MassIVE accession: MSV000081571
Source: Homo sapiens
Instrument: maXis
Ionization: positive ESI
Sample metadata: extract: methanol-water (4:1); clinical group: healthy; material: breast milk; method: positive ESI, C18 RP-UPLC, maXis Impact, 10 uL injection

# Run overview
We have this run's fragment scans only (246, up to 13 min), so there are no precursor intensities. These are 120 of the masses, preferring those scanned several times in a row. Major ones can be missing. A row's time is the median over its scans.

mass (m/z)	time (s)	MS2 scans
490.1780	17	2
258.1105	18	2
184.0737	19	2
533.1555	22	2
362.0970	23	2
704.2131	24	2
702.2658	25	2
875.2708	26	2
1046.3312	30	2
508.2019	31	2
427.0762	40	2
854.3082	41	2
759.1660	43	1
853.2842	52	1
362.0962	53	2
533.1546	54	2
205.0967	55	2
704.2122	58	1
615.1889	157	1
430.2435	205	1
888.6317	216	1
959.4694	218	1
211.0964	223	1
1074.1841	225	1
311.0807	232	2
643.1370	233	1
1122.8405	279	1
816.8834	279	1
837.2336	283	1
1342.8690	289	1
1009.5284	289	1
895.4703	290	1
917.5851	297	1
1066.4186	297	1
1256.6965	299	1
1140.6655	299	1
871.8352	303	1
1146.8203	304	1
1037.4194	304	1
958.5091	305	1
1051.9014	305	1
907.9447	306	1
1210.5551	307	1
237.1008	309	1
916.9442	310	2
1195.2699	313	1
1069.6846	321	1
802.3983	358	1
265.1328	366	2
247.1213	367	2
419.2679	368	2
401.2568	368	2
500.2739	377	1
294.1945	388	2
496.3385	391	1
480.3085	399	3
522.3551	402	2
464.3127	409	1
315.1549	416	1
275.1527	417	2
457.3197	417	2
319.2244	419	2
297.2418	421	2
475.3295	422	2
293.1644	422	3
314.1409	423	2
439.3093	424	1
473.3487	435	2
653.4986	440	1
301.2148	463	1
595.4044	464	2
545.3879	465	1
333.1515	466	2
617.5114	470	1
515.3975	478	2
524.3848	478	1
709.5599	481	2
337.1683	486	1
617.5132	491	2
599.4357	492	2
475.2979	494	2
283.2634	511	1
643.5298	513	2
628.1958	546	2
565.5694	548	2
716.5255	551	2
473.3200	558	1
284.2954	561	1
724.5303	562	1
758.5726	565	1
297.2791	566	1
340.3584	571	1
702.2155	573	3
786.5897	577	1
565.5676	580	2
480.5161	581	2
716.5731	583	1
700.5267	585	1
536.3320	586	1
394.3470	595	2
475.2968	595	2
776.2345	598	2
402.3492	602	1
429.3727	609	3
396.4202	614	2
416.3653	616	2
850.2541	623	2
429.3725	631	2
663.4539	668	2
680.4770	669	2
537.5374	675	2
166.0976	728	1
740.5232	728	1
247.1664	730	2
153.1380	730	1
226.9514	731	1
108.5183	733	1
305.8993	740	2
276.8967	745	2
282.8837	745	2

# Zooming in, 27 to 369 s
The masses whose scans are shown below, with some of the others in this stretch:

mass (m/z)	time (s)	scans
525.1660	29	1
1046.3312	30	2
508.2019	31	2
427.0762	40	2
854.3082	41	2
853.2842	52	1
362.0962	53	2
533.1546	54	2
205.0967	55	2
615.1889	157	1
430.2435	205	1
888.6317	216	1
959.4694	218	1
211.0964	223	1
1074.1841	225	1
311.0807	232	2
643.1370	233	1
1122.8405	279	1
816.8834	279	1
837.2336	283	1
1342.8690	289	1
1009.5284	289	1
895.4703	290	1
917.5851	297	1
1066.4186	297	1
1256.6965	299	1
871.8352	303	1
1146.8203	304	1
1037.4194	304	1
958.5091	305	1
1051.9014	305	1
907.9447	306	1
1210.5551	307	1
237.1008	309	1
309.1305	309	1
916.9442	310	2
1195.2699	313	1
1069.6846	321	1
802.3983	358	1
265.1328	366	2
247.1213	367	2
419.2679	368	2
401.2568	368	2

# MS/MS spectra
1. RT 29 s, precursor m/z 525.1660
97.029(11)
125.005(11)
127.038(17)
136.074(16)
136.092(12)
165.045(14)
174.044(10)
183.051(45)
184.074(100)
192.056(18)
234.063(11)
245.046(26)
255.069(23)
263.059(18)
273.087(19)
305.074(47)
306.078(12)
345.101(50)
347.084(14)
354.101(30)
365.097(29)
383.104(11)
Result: Mass differences fit C6H12O6 to 345.101. By mass alone: 97.029 C5H5O2+.

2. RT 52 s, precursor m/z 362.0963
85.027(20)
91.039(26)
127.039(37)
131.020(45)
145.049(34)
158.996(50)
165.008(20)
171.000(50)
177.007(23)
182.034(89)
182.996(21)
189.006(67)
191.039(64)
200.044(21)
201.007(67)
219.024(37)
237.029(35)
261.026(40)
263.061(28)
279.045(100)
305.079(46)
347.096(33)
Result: Mass differences fit C6H10O5 to 200.044, C6H12O6 to 182.034. By mass alone: 91.039 C3H7O3+.

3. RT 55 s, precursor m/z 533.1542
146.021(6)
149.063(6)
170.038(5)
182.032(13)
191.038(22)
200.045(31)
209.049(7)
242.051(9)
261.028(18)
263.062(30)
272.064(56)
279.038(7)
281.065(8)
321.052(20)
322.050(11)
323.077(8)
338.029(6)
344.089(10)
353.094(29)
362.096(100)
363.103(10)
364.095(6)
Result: Tentative formulas, best first: C20H29N4O11S+, score 0.14.

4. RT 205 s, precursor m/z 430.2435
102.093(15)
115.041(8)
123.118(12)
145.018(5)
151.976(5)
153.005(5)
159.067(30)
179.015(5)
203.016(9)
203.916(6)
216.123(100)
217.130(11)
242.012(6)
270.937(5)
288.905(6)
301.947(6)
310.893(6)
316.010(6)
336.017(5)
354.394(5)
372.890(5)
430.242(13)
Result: Tentative composition C21H36NO8+. This scan alone may not settle the call. (p = 0.80).
Assigned peaks: 123.118: C9H15+; 216.123: C10H18NO4+; 430.242: C21H36NO8+ precursor

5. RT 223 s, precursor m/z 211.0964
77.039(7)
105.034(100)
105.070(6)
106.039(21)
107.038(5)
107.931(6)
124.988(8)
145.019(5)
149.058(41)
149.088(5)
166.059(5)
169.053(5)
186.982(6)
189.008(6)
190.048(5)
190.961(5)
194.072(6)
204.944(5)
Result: Likely 2-(2-Hydroxyethoxy)ethyl benzoate, O=C(OCCOCCO)c1ccccc1 (C11H14O4, [M+H]+). (p = 0.71). Class: Benzene and substituted derivatives. This scan alone may not settle the call.
Assigned peaks: 77.039: C6H5+ phenyl; 105.034: C7H5O+ benzoyl; 105.070: C8H9+
Possible structures for C11H14O4 [M+H]+ (probability): 2-(2-Hydroxyethoxy)ethyl benzoate, O=C(OCCOCCO)c1ccccc1, p=0.71; other, p=0.29

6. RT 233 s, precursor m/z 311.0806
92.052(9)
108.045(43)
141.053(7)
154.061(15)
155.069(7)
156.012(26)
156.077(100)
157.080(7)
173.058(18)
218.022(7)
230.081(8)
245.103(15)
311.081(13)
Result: Likely Sulfadimethoxine, COc1cc(NS(=O)(=O)c2ccc(N)cc2)nc(OC)n1 (C12H14N4O4S, [M+H]+). (p = 0.78). Class: Benzene and substituted derivatives.
Assigned peaks: 108.045: C6H6NO+; 154.061: C6H8N3O2+ from *Nc1cc(OC)nc(OC)n1; 156.012: C6H6NO2S+ from *S(=O)(=O)c1ccc(N)cc1; 156.077: C6H10N3O2+ from *Nc1cc(OC)nc(OC)n1; 173.058: C9H7N3O+•; 218.022: C6H8N3O4S+ from *S(=O)(=O)Nc1cc(OC)nc(OC)n1; 245.103: C12H13N4O2+; 311.081: C12H15N4O4S+ precursor
Possible structures for C12H14N4O4S [M+H]+ (probability): Sulfadimethoxine, COc1cc(NS(=O)(=O)c2ccc(N)cc2)nc(OC)n1, p=0.78; sulphamoprine, COc1cc(OC)nc(NS(=O)(=O)c2ccc(N)cc2)n1, p=0.09; Sulfadoxine, COc1ncnc(NS(=O)(=O)c2ccc(N)cc2)c1OC, p=0.05; other, p=0.08

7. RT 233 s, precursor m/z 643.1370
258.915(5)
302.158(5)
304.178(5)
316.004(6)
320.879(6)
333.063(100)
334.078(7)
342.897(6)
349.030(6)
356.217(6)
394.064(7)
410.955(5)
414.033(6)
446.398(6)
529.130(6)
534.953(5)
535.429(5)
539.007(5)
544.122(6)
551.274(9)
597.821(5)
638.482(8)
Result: Elutes with scan 6, and the two masses fit one molecule, C12H14N4O4S, as [M+H]+ there and [2M+Na]+ here. The ion is then C24H28N8NaO8S2+.

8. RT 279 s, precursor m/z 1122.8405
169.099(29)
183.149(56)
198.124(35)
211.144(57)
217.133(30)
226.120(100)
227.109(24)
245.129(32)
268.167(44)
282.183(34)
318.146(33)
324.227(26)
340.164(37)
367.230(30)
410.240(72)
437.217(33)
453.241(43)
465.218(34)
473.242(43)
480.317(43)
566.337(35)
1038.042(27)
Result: Unassigned.

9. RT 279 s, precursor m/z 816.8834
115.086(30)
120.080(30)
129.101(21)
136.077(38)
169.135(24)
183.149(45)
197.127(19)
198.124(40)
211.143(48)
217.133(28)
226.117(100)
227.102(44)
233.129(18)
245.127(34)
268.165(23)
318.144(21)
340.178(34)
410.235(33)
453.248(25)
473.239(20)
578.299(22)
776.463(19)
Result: By mass alone: 120.080 C8H10N+, 115.086 C5H11N2O+. Commonly read as 120.080 (phenylalanine immonium), though other structures fit.

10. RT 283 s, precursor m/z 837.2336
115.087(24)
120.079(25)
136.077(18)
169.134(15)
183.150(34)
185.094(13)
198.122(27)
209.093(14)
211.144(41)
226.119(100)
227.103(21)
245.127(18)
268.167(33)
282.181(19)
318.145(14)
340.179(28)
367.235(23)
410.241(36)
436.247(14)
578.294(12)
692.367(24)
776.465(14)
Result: By mass alone: 169.134 C9H17N2O+, 115.087 C5H11N2O+.

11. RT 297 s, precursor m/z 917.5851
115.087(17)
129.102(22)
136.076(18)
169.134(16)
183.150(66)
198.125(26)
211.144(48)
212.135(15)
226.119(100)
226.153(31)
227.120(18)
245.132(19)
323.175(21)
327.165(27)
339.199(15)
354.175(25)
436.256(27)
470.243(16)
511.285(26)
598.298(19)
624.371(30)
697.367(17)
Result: By mass alone: 169.134 C9H17N2O+, 129.102 C6H13N2O+.

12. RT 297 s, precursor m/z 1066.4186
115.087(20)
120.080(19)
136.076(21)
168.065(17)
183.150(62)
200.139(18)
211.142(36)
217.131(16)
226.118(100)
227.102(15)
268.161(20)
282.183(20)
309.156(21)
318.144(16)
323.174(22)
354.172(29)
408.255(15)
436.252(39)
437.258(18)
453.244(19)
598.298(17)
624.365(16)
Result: By mass alone: 136.076 C8H10NO+, 120.080 C8H10N+, 115.087 C5H11N2O+. Commonly read as 136.076 (tyrosine immonium), 120.080 (phenylalanine immonium), though other structures fit.

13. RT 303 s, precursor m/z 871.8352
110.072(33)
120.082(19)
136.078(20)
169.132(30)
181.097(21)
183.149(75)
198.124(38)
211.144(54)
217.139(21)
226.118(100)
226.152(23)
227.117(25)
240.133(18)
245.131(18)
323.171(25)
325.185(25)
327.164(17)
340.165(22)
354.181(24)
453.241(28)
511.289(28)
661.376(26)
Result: By mass alone: 120.082 C8H10N+. Commonly read as 120.082 (phenylalanine immonium), though other structures fit.

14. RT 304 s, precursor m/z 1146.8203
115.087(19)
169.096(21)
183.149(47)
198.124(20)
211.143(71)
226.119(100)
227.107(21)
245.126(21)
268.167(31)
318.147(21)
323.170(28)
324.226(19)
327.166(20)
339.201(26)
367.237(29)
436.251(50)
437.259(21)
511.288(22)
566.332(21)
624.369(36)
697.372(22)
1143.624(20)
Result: By mass alone: 115.087 C5H11N2O+.

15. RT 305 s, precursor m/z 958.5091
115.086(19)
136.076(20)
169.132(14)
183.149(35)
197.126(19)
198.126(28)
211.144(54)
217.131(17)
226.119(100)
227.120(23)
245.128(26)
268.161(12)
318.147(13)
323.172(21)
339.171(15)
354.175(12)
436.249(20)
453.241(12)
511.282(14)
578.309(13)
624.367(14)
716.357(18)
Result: By mass alone: 136.076 C8H10NO+, 115.086 C5H11N2O+. Commonly read as 136.076 (tyrosine immonium), though other structures fit.

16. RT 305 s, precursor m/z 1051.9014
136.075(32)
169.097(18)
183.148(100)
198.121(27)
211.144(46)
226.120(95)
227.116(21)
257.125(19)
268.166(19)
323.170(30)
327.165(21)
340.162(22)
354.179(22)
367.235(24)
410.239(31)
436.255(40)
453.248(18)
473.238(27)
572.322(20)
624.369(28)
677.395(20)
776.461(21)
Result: Unassigned.

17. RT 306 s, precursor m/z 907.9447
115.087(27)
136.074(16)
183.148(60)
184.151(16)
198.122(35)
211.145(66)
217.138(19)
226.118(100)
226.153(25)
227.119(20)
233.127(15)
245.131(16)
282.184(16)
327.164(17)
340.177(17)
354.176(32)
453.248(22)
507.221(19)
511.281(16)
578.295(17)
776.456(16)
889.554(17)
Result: By mass alone: 115.087 C5H11N2O+.

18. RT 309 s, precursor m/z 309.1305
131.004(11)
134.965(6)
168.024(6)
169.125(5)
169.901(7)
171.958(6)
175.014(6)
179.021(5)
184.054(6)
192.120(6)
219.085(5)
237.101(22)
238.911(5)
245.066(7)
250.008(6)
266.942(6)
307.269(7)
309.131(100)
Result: Tentative composition C14H22NaO6+. Another ion of the same compound would help confirm this.

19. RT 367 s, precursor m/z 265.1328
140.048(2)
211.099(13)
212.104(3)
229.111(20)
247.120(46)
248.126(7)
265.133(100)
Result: Tentative composition C17H17N2O+. This scan alone may not settle the call.

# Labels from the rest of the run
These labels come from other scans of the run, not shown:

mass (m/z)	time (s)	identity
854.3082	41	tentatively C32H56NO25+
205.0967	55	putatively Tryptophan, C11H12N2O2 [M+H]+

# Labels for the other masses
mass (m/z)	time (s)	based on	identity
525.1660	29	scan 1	unlabelled
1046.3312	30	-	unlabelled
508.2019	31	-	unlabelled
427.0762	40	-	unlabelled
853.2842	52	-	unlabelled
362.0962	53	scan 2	unlabelled
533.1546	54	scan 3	unlabelled
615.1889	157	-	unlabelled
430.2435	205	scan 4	tentatively C21H36NO8+
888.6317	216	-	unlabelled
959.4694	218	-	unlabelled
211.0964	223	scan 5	likely 2-(2-Hydroxyethoxy)ethyl benzoate, C11H14O4 [M+H]+, usually a lab contaminant
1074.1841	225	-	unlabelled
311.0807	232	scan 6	likely Sulfadimethoxine, C12H14N4O4S [M+H]+, often an added standard
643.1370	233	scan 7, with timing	probably [2M+Na]+ of the molecule that gives 311.0807 (likely Sulfadimethoxine), often an added standard
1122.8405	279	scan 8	unlabelled
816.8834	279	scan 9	unlabelled
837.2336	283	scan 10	unlabelled
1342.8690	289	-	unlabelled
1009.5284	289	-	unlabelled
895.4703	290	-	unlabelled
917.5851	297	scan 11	unlabelled
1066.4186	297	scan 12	unlabelled
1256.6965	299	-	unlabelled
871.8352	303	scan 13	unlabelled
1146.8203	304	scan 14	unlabelled
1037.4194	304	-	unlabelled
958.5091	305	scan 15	unlabelled
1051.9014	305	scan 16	unlabelled
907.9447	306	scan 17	unlabelled
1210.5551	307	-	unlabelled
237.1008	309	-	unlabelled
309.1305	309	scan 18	tentatively C14H22NaO6+
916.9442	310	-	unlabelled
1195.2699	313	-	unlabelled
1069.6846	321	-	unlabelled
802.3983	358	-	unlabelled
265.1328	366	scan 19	tentatively C17H17N2O+
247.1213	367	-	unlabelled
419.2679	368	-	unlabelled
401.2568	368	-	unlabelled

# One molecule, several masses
- At 232 s, 2 masses probably come from one molecule, likely Sulfadimethoxine (C12H14N4O4S), often an added standard: 311.0807 [M+H]+ and 643.1370 [2M+Na]+.